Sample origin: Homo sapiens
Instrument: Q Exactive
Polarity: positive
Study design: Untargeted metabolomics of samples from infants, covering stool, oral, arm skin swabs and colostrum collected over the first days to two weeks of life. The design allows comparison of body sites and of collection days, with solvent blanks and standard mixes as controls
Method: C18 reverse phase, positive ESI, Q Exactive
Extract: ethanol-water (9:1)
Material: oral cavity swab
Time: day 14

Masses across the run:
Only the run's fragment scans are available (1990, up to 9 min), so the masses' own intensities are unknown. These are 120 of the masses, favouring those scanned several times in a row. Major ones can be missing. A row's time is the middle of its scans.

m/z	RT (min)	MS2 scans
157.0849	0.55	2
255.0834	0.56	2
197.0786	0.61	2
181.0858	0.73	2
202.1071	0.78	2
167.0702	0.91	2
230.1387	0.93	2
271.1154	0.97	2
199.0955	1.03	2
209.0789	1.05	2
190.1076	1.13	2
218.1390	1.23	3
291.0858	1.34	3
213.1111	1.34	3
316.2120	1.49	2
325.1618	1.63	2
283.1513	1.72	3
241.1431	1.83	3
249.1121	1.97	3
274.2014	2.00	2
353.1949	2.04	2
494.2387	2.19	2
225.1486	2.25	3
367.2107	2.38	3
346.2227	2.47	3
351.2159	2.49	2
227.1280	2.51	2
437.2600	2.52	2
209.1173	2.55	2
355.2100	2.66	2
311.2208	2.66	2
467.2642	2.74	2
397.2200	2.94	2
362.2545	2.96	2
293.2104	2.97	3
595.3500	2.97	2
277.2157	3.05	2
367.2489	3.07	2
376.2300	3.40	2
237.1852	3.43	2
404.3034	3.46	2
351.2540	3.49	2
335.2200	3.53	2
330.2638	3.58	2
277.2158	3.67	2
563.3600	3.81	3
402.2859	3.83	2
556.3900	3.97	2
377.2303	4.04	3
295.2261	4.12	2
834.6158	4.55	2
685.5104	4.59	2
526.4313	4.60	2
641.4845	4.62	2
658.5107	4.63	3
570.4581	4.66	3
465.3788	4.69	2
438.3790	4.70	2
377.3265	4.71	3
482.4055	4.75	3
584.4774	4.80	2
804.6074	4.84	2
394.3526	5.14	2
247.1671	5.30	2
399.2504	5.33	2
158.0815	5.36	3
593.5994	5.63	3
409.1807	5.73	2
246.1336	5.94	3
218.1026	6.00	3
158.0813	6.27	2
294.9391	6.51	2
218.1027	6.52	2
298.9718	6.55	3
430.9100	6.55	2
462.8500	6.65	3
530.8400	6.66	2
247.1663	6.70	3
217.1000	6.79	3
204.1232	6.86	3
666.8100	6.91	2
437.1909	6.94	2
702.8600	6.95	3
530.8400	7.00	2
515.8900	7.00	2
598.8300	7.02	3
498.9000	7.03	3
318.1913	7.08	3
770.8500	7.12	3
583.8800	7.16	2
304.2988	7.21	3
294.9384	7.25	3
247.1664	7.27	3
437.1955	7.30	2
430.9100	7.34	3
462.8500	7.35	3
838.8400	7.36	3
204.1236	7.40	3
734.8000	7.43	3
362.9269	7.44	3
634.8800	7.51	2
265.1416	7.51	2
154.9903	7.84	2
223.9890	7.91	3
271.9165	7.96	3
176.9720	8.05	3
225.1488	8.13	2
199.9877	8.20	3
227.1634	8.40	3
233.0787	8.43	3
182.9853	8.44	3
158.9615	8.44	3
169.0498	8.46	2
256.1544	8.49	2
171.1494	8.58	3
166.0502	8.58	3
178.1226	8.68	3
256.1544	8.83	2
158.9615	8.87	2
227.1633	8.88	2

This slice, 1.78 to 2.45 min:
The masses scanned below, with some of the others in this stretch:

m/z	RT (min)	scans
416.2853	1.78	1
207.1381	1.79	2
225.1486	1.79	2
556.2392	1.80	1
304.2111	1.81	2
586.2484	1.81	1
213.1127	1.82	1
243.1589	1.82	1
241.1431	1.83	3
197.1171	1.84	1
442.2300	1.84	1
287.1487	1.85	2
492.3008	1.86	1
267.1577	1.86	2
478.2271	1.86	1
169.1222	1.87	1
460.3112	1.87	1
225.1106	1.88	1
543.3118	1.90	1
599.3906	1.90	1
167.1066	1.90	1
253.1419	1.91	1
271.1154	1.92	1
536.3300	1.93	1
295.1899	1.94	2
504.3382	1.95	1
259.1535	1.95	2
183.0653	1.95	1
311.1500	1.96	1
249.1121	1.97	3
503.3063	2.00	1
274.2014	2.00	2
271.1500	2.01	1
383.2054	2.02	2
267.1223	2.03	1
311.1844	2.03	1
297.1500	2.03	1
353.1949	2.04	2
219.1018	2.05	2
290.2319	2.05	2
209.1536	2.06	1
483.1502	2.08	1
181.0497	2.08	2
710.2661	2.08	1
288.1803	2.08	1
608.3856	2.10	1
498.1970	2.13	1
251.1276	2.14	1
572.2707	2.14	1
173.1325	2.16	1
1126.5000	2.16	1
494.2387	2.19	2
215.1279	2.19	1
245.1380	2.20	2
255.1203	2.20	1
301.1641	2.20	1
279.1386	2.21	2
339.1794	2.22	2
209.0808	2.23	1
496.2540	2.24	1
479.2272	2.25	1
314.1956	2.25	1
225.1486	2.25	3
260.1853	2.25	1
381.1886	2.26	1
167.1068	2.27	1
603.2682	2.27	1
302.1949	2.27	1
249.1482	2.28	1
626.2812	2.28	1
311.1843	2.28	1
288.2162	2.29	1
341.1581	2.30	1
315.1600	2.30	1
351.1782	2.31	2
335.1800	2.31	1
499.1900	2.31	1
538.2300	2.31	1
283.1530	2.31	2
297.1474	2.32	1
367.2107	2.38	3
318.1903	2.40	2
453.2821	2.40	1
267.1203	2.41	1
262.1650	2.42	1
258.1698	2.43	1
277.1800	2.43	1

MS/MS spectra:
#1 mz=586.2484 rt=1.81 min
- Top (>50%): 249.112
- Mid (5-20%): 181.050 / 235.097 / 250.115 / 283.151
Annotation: Likely formula C27H36O13 ([M+NH4]+, ion C27H40NO13+). Class: Lignan glycosides.
Peaks: 181.050: C9H9O4+; 235.097: C13H15O4+; 249.112: C14H17O4+

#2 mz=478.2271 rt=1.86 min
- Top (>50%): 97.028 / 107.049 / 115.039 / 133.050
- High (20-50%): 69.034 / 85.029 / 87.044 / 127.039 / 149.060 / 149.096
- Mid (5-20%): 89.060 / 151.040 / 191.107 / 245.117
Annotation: Tentatively CC(CCc1ccc(O)cc1)OC1OC(COC2OCC(O)(CO)C2O)C(O)C(O)C1O or a related isomer (C21H32O11, [M+NH4]+). Class: Fatty Acyls.
Peaks: 69.034: C4H5O+; 85.029: C4H5O2+; 87.044: C4H7O2+; 89.060: C4H9O2+; 97.028: C5H5O2+; 107.049: C7H7O+; 115.039: C5H7O3+; 127.039: C6H7O3+; 133.050: C5H9O4+; 149.060: C9H9O2+; 149.096: C10H13O+; 151.040: C8H7O3+; 191.107: C12H15O2+; 245.117: C15H17O3+

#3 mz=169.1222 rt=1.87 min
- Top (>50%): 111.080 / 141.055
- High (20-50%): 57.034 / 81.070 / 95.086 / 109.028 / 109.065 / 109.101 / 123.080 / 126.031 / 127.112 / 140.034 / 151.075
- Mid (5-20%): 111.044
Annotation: Likely formula C10H16O2 ([M+H]+, ion C10H17O2+).
Peaks: 57.034: C3H5O+; 81.070: C6H9+; 95.086: C7H11+; 109.065: C7H9O+; 109.101: C8H13+; 111.044: C6H7O2+; 111.080: C7H11O+; 127.112: C8H15O+

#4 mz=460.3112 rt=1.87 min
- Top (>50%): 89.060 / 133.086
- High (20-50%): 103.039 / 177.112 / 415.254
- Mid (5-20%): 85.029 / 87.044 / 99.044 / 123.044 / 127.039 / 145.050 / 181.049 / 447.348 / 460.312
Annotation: Likely formula C20H42O10 ([M+NH4]+, ion C20H46NO10+). Class: Organooxygen compounds.
Ranked candidates for C20H42O10 [M+NH4]+: PEG-10EO, CCOCCOCCOCCOCCOCCOCCOCCOCCOCCO 0.54; not listed 0.46
Peaks: 85.029: C4H5O2+; 87.044: C4H7O2+; 89.060: C4H9O2+; 99.044: C5H7O2+; 103.039: C4H7O3+; 123.044: C7H7O2+; 127.039: C6H7O3+; 133.086: C6H13O3+; 145.050: C6H9O4+; 177.112: C8H17O4+; 181.049: C9H9O4+; 415.254: C18H39O10+; 460.312: precursor

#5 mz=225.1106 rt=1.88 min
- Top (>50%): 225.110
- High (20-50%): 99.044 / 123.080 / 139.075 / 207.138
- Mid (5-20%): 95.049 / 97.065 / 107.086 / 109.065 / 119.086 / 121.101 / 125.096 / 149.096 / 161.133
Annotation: Best ion formula, uncertain: C10H18NaO4+. The call may need more than this one scan.
Peaks: 95.049: C6H7O+; 97.065: C6H9O+; 99.044: C5H7O2+; 107.086: C8H11+; 109.065: C7H9O+; 119.086: C9H11+; 121.101: C9H13+; 125.096: C8H13O+; 139.075: C8H11O2+; 149.096: C10H13O+; 225.110: precursor

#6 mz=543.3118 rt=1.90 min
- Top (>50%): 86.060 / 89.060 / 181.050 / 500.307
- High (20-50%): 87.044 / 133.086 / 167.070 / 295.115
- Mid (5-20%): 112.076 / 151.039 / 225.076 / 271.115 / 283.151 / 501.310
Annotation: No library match. Formula: undetermined. Mass differences fit HNCO to 500.307. Fragments with one fitting formula: 133.086 C6H13O3+, 112.076 C6H10NO+, 89.060 C4H9O2+, 87.044 C4H7O2+, 86.060 C4H8NO+. Commonly read as 133.086 (polyethylene glycol unit), 89.060 (polyethylene glycol unit), though other structures fit.

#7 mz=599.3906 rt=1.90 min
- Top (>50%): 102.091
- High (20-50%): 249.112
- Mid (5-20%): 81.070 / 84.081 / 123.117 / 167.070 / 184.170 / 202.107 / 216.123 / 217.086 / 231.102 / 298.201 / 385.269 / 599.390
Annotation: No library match. Formula candidates: C31H55N2O9+ 0.47. Fragments with one fitting formula: 123.117 C9H15+, 102.091 C5H12NO+, 84.081 C5H10N+, 81.070 C6H9+.

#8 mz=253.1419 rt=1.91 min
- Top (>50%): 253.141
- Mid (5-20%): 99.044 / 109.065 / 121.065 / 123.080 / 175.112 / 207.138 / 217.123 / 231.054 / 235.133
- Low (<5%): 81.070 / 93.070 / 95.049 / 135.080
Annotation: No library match. Formula: undetermined. Mass differences fit H2O to 235.133. Fragments with one fitting formula: 135.080 C9H11O+, 121.065 C8H9O+, 109.065 C7H9O+, 99.044 C5H7O2+, 95.049 C6H7O+, 93.070 C7H9+, 81.070 C6H9+.

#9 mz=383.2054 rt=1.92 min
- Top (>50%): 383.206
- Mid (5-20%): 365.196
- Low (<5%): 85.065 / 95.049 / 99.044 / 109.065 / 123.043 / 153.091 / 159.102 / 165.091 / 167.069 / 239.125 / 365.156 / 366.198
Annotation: Likely formula C18H32O7 ([M+Na]+, ion C18H32NaO7+). A better scan would help confirm this.
Peaks: 85.065: C5H9O+; 95.049: C6H7O+; 99.044: C5H7O2+; 109.065: C7H9O+; 153.091: C9H13O2+; 159.102: C8H15O3+; 165.091: C10H13O2+; 167.069: C7H12NaO3+; 239.125: C11H20NaO4+; 383.206: precursor

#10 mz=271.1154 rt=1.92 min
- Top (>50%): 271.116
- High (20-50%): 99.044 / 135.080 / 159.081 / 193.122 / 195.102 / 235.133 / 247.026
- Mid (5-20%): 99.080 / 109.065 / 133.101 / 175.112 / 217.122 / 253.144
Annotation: Composition C11H20NaO6+; not identified further. This ion alone may not settle the call.
Peaks: 99.044: C5H7O2+; 99.080: C6H11O+; 109.065: C7H9O+; 133.101: C10H13+; 135.080: C9H11O+; 195.102: C11H15O3+; 271.116: precursor

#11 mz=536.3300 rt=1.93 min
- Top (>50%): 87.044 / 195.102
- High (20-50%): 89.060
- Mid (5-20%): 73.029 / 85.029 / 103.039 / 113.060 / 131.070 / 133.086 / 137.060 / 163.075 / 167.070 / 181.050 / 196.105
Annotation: Best ion formula, uncertain: C22H50NO13+. A better scan would help confirm this.
Peaks: 73.029: C3H5O2+; 85.029: C4H5O2+; 87.044: C4H7O2+; 89.060: C4H9O2+; 103.039: C4H7O3+; 113.060: C6H9O2+; 131.070: C6H11O3+; 133.086: C6H13O3+; 137.060: C8H9O2+; 163.075: C10H11O2+; 167.070: C9H11O3+; 181.050: C9H9O4+; 195.102: C11H15O3+

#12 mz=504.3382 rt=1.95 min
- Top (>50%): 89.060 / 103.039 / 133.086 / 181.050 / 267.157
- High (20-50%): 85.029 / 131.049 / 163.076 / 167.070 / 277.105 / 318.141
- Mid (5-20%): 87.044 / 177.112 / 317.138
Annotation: Likely formula C22H46O11 ([M+NH4]+, ion C22H50NO11+). Class: Organooxygen compounds.
Ranked candidates for C22H46O11 [M+NH4]+: CCOCCOCCOCCOCCOCCOCCOCCOCCOCCOCCO 0.09; OCCOCCOCCOCCOCCCCOCCOCCOCCOCCOCCO 0.06; not listed 0.85
Peaks: 85.029: C4H5O2+; 87.044: C4H7O2+; 89.060: C4H9O2+; 103.039: C4H7O3+; 131.049: C9H7O+; 133.086: C6H13O3+; 163.076: C10H11O2+; 167.070: C9H11O3+; 177.112: C8H17O4+; 181.050: C9H9O4+

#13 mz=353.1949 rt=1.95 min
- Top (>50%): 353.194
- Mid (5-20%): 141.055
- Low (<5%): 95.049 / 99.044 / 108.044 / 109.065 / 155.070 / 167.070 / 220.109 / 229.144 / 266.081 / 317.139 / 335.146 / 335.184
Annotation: Best ion formula, uncertain: C17H30NaO6+. A better scan would help confirm this.
Peaks: 95.049: C6H7O+; 99.044: C5H7O2+; 109.065: C7H9O+; 141.055: C7H9O3+; 155.070: C8H11O3+; 167.070: C9H11O3+; 229.144: C12H21O4+; 335.184: C17H28NaO5+; 353.194: precursor

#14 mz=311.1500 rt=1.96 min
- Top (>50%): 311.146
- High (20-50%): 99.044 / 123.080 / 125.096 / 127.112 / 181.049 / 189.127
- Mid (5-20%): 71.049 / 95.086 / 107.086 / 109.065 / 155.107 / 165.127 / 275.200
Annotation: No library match. Formula candidates: C16H23O6+ 0.69; C17H19N4O2+ 0.27. If right, neutral C16H22O6, [M+H]+. Under C16H23O6+: fragments: 189.127 C13H17O+, 181.049 C9H9O4+, 165.127 C11H17O+, 155.107 C9H15O2+, 127.112 C8H15O+, 125.096 C8H13O+, 109.065 C7H9O+, 107.086 C8H11+, 99.044 C5H7O2+, 95.086 C7H11+, 71.049 C4H7O+.

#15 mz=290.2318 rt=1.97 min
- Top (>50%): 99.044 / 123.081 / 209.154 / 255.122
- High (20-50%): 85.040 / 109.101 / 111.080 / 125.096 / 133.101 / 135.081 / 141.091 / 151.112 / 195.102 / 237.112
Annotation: Best ion formula, uncertain: C15H32NO4+.
Peaks: 99.044: C5H7O2+; 109.101: C8H13+; 111.080: C7H11O+; 125.096: C8H13O+; 133.101: C10H13+; 135.081: C9H11O+; 141.091: C8H13O2+; 151.112: C10H15O+; 209.154: C13H21O2+

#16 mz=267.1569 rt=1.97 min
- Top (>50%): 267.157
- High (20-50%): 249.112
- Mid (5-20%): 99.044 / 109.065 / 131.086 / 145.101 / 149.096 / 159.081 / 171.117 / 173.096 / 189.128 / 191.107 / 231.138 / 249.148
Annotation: Best ion formula, uncertain: C13H24NaO4+. A better scan would help confirm this.

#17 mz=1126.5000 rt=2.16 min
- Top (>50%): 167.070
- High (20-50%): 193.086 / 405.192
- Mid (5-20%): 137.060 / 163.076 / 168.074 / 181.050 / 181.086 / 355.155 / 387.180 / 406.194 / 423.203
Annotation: Likely formula C27H38O12 ([2M+NH4]+, ion C54H80NO24+). This ion alone may not settle the call.
Peaks: 137.060: C8H9O2+; 163.076: C10H11O2+; 167.070: C9H11O3+; 181.050: C9H9O4+; 181.086: C10H13O3+; 193.086: C11H13O3+; 355.155: C21H23O5+; 387.180: C22H27O6+; 405.192: C22H29O7+; 423.203: C22H31O8+

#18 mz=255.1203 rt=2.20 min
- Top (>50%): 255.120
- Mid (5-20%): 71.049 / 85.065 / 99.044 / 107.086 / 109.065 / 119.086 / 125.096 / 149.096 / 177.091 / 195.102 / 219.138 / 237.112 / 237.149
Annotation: Likely formula C11H20O5 ([M+Na]+, ion C11H20NaO5+). This ion alone may not settle the call.
Peaks: 71.049: C4H7O+; 85.065: C5H9O+; 99.044: C5H7O2+; 107.086: C8H11+; 109.065: C7H9O+; 119.086: C9H11+; 125.096: C8H13O+; 149.096: C10H13O+; 177.091: C11H13O2+; 195.102: C11H15O3+; 255.120: precursor

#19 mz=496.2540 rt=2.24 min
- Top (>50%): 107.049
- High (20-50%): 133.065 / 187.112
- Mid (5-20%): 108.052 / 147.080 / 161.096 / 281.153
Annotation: Tentatively OCC1OC(OC(CCc2ccc(O)cc2)CC(O)CCc2ccc(O)cc2)C(O)C(O)C1O or a related isomer (C25H34O9, [M+NH4]+).
Peaks: 107.049: C7H7O+; 133.065: C9H9O+; 147.080: C10H11O+; 161.096: C11H13O+; 187.112: C13H15O+

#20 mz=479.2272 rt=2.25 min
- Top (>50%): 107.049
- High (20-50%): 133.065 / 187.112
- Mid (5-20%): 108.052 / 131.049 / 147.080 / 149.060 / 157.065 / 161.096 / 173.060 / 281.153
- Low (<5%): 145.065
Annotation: Elutes with scan 19, and together they fit one molecule, C25H34O9, as [M+NH4]+ there and [M+H]+ here. Tentatively OCC1OC(OC(CCc2ccc(O)cc2)CC(O)CCc2ccc(O)cc2)C(O)C(O)C1O or a related isomer (C25H34O9, [M+H]+).
Peaks: 107.049: C7H7O+; 131.049: C9H7O+; 133.065: C9H9O+; 145.065: C10H9O+; 147.080: C10H11O+; 149.060: C9H9O2+; 157.065: C11H9O+; 161.096: C11H13O+; 173.060: C11H9O2+; 187.112: C13H15O+; 281.153: C19H21O2+

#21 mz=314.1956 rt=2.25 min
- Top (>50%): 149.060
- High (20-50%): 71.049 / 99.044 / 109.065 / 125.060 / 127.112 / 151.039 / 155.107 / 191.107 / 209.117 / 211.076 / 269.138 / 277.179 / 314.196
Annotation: Best ion formula, uncertain: C16H28NO5+.
Peaks: 71.049: C4H7O+; 99.044: C5H7O2+; 109.065: C7H9O+; 125.060: C7H9O2+; 127.112: C8H15O+; 149.060: C9H9O2+; 151.039: C8H7O3+; 155.107: C9H15O2+; 209.117: C12H17O3+; 269.138: C14H21O5+; 314.196: precursor

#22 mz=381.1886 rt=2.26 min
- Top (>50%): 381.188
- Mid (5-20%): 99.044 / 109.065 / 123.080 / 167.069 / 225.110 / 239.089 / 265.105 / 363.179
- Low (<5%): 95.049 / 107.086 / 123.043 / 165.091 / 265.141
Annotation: Likely formula C18H30O7 ([M+Na]+, ion C18H30NaO7+).
Peaks: 95.049: C6H7O+; 99.044: C5H7O2+; 107.086: C8H11+; 109.065: C7H9O+; 123.043: C5H8NaO2+; 165.091: C10H13O2+; 225.110: C10H18NaO4+; 239.089: C10H16NaO5+; 265.105: C12H18NaO5+; 265.141: C13H22NaO4+; 363.179: C18H28NaO6+; 381.188: precursor

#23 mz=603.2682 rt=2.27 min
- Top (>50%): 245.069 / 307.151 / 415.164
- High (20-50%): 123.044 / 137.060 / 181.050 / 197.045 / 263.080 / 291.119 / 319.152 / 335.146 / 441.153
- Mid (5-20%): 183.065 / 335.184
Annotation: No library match. Formula candidates: C32H40N2NaO8+ 0.12.

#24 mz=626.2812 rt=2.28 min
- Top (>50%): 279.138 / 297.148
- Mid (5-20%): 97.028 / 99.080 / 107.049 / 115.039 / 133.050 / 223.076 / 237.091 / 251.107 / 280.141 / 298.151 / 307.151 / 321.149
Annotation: Likely formula C30H40O13 ([M+NH4]+, ion C30H44NO13+). Class: Lignan glycosides.
Peaks: 97.028: C5H5O2+; 99.080: C6H11O+; 107.049: C7H7O+; 115.039: C5H7O3+; 133.050: C5H9O4+; 223.076: C15H11O2+; 237.091: C16H13O2+; 251.107: C17H15O2+; 279.138: C19H19O2+; 297.148: C19H21O3+; 321.149: C21H21O3+

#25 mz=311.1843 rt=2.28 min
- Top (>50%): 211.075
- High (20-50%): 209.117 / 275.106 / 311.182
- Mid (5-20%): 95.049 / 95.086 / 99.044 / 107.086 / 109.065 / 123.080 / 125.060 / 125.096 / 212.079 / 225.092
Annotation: Composition C17H27O5+; not identified further. This ion alone may not settle the call. Some main peaks are unassigned, so the spectrum may be mixed.

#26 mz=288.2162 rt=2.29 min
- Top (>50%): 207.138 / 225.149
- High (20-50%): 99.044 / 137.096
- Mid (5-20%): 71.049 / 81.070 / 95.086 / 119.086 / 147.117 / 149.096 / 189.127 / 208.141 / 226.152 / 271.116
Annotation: Likely formula C15H26O4 ([M+NH4]+, ion C15H30NO4+).
Peaks: 71.049: C4H7O+; 81.070: C6H9+; 95.086: C7H11+; 99.044: C5H7O2+; 119.086: C9H11+; 137.096: C9H13O+; 147.117: C11H15+; 149.096: C10H13O+; 189.127: C13H17O+; 207.138: C13H19O2+; 225.149: C13H21O3+

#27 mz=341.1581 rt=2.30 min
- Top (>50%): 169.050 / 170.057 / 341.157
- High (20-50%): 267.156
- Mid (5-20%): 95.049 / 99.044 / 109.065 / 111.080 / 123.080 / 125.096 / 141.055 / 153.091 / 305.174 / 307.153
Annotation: Best ion formula, uncertain: C15H26NaO7+. This ion alone may not settle the call.
Peaks: 95.049: C6H7O+; 99.044: C5H7O2+; 109.065: C7H9O+; 111.080: C7H11O+; 125.096: C8H13O+; 141.055: C7H9O3+; 153.091: C9H13O2+; 169.050: C8H9O4+; 170.057: C8H10O4+•; 267.156: C13H24NaO4+; 341.157: precursor

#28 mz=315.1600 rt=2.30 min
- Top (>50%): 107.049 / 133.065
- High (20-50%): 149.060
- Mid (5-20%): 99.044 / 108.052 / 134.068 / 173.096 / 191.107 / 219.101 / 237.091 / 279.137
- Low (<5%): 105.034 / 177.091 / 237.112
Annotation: [M+H]+ of C19H22O4; probably Platyphyllonol, O=C(CCc1ccc(O)cc1)CC(O)CCc1ccc(O)cc1 or a near isomer.
Ranked candidates for C19H22O4 [M+H]+: Platyphyllonol, O=C(CCc1ccc(O)cc1)CC(O)CCc1ccc(O)cc1 0.33; not listed 0.67
Peaks: 99.044: C5H7O2+; 105.034: C7H5O+; 107.049: C7H7O+; 133.065: C9H9O+; 149.060: C9H9O2+; 173.096: C12H13O+; 177.091: C11H13O2+; 191.107: C12H15O2+; 219.101: C13H15O3+; 237.091: C16H13O2+; 237.112: C13H17O4+

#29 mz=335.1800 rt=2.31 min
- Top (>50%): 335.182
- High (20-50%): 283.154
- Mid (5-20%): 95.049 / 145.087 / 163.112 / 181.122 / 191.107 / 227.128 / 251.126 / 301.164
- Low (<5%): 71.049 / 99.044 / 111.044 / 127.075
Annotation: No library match. Formula: undetermined. Fragments with one fitting formula: 163.112 C11H15O+, 145.087 C7H13O3+, 127.075 C7H11O2+, 111.044 C6H7O2+, 99.044 C5H7O2+, 95.049 C6H7O+, 71.049 C4H7O+.

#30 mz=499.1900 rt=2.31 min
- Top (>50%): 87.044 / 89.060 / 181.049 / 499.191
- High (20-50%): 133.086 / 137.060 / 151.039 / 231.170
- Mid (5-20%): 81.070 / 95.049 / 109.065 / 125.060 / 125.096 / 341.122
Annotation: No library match. Formula candidates: C26H31N2O6S+ 0.21. Fragments with one fitting formula: 133.086 C6H13O3+, 125.096 C8H13O+, 109.065 C7H9O+, 95.049 C6H7O+, 89.060 C4H9O2+, 87.044 C4H7O2+, 81.070 C6H9+. Commonly read as 133.086 (polyethylene glycol unit), 89.060 (polyethylene glycol unit), though other structures fit.

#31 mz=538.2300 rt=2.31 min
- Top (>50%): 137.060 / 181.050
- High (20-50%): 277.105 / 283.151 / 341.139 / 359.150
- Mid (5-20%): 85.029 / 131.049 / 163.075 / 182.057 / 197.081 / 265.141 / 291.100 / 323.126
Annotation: Likely formula C26H32O11 ([M+NH4]+, ion C26H36NO11+).
Ranked candidates for C26H32O11 [M+NH4]+: Matairesinoside, COc1cc(CC2COC(=O)C2Cc2ccc(OC3OC(CO)C(O)C(O)C3O)c(OC)c2)ccc1O 0.25; Symplocosin, COc1cc(C2OCC3C(c4ccc(OC5OC(CO)C(O)C(O)C5O)c(OC)c4)OCC23)ccc1O 0.05; Styraxlignolide d, COc1cc(CC2C(=O)OCC2Cc2ccc(OC3OC(CO)C(O)C(O)C3O)c(OC)c2)ccc1O 0.04; not listed 0.66
Peaks: 85.029: C4H5O2+; 131.049: C9H7O+; 137.060: C8H9O2+; 163.075: C10H11O2+; 181.050: C9H9O4+; 197.081: C10H13O4+; 291.100: C19H15O3+; 341.139: C20H21O5+; 359.150: C20H23O6+

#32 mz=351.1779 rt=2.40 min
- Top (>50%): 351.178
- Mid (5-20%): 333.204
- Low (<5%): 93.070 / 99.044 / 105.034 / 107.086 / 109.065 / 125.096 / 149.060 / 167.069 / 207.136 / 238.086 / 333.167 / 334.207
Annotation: Likely formula C17H28O6 ([M+Na]+, ion C17H28NaO6+).
Peaks: 93.070: C7H9+; 99.044: C5H7O2+; 105.034: C7H5O+; 107.086: C8H11+; 109.065: C7H9O+; 125.096: C8H13O+; 149.060: C9H9O2+; 167.069: C7H12NaO3+; 207.136: C11H20NaO2+; 333.167: C17H26NaO5+; 351.178: precursor

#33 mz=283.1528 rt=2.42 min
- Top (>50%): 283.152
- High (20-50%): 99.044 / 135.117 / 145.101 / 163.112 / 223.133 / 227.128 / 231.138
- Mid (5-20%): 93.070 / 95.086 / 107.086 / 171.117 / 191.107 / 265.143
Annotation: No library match. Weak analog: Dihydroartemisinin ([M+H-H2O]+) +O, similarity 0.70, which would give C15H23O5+. Formula candidates: C15H23O5+ 0.84. Under C15H23O5+: peaks explained: 265.143 C15H21O4+, 227.128 C12H19O4+, 223.133 C13H19O3+, 191.107 C12H15O2+, 171.117 C13H15+, 163.112 C11H15O+, 145.101 C11H13+, 135.117 C10H15+, 107.086 C8H11+, 99.044 C5H7O2+, 95.086 C7H11+, 93.070 C7H9+. Mass differences fit H2O to 265.143, C2H4O2 to 223.133.

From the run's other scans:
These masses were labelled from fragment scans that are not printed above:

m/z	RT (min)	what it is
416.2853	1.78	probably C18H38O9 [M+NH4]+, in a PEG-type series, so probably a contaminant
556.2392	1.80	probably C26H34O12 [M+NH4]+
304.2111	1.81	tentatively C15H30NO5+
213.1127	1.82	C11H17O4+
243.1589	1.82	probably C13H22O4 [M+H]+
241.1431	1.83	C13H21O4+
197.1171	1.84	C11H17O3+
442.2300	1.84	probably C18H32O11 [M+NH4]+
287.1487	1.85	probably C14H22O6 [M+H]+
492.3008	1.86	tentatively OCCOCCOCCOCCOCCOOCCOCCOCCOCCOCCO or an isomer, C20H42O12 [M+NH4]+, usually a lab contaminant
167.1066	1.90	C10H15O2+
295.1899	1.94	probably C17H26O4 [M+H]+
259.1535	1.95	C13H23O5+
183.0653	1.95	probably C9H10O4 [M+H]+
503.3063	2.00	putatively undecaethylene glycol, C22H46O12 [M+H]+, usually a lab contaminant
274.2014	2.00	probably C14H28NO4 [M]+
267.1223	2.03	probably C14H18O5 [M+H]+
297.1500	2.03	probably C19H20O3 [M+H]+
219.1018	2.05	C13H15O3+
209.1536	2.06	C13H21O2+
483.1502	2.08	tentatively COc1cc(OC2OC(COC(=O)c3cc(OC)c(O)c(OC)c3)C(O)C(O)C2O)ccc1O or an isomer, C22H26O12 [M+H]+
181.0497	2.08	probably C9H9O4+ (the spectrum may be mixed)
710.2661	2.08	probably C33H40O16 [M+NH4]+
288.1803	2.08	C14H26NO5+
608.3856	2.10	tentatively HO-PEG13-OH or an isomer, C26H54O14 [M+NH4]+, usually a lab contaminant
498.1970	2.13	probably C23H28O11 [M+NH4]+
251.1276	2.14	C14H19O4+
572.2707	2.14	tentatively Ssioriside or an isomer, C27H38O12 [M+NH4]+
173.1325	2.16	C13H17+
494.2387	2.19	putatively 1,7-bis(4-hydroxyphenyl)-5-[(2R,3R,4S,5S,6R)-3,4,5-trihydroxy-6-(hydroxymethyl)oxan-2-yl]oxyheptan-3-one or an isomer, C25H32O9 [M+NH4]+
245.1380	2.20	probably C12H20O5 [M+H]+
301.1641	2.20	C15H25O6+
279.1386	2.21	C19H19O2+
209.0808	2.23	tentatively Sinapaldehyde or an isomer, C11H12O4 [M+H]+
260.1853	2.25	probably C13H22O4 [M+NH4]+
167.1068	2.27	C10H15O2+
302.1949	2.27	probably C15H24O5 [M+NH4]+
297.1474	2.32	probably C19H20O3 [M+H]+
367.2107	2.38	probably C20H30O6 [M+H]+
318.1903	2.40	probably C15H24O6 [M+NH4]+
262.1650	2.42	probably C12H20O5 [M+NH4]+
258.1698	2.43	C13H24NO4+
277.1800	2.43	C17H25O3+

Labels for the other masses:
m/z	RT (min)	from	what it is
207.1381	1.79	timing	probably [M+H-2H2O]+ of the molecule that gives 243.1589 (C13H22O4)
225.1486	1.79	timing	probably [M+H-H2O]+ of the molecule that gives 243.1589 (C13H22O4)
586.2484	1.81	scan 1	probably C27H36O13 [M+NH4]+
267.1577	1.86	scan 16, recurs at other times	tentatively C13H24NaO4+ (perhaps background, or a peak's tail)
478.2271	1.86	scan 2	tentatively CC(CCc1ccc(O)cc1)OC1OC(COC2OCC(O)(CO)C2O)C(O)C(O)C1O or an isomer, C21H32O11 [M+NH4]+
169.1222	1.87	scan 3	probably C10H16O2 [M+H]+
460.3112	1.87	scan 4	probably C20H42O10 [M+NH4]+, in a PEG-type series, so probably a contaminant
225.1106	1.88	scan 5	tentatively C10H18NaO4+
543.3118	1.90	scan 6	unknown
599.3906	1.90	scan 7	unknown
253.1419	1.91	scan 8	unknown
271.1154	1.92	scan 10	probably C11H20NaO6+
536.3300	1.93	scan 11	tentatively C22H50NO13+
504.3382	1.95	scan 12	probably C22H46O11 [M+NH4]+, in a PEG-type series, so probably a contaminant
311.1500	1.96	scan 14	unknown
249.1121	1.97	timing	probably [M+H-H2O]+ of the molecule that gives 267.1223 (C14H18O5)
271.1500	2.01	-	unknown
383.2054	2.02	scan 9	probably C18H32O7 [M+Na]+
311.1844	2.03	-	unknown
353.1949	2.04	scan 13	tentatively C17H30NaO6+
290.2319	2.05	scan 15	tentatively C15H32NO4+
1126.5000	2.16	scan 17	probably C27H38O12 [2M+NH4]+
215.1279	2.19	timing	probably [M+H-H2O]+ of the molecule that gives 255.1203 (C11H20O5)
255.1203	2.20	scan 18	probably C11H20O5 [M+Na]+
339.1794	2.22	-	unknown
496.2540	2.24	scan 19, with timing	probably [M+NH4]+ of the molecule that gives 479.2272 (C25H34O9)
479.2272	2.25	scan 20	tentatively OCC1OC(OC(CCc2ccc(O)cc2)CC(O)CCc2ccc(O)cc2)C(O)C(O)C1O or an isomer, C25H34O9 [M+H]+
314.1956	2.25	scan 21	tentatively C16H28NO5+
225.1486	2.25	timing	probably [M+H-H2O]+ of the molecule that gives 260.1853 (C13H22O4)
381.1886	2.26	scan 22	probably C18H30O7 [M+Na]+
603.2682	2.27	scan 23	unknown
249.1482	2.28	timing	probably [M+H-2H2O]+ of the molecule that gives 302.1949 (C15H24O5)
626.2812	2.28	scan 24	probably C30H40O13 [M+NH4]+
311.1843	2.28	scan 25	probably C17H27O5+ (the spectrum may be mixed)
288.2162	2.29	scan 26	probably C15H26O4 [M+NH4]+
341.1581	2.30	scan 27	tentatively C15H26NaO7+
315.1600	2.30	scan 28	likely Platyphyllonol or an isomer, C19H22O4 [M+H]+
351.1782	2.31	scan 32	probably C17H28O6 [M+Na]+
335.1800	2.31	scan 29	unknown
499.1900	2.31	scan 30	unknown
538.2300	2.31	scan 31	probably C26H32O11 [M+NH4]+
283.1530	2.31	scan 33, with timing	probably [M+H-H2O]+ of the molecule that gives 318.1903 (C15H24O6)
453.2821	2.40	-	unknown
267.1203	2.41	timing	probably [M+Na]+ of the molecule that gives 262.1650 (C12H20O5)

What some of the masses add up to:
- At 1.82 min, 3 masses probably come from one molecule, C13H22O4: 243.1589 [M+H]+, 225.1486 [M+H-H2O]+ and 207.1381 [M+H-2H2O]+.
- At 2.03 min, 2 masses probably come from one molecule, C14H18O5: 267.1223 [M+H]+ and 249.1121 [M+H-H2O]+.
- At 2.20 min, 2 masses probably come from one molecule, C11H20O5: 255.1203 [M+Na]+ and 215.1279 [M+H-H2O]+.
- At 2.25 min, 2 masses probably come from one molecule, tentatively OCC1OC(OC(CCc2ccc(O)cc2)CC(O)CCc2ccc(O)cc2)C(O)C(O)C1O or an isomer (C25H34O9): 479.2272 [M+H]+ and 496.2540 [M+NH4]+.
- At 2.25 min, 2 masses probably come from one molecule, C13H22O4: 260.1853 [M+NH4]+ and 225.1486 [M+H-H2O]+.
- At 2.27 min, 2 masses probably come from one molecule, C15H24O5: 302.1949 [M+NH4]+ and 249.1482 [M+H-2H2O]+.
- At 2.40 min, 2 masses probably come from one molecule, C15H24O6: 318.1903 [M+NH4]+ and 283.1530 [M+H-H2O]+.
- At 2.42 min, 2 masses probably come from one molecule, C12H20O5: 262.1650 [M+NH4]+ and 267.1203 [M+Na]+.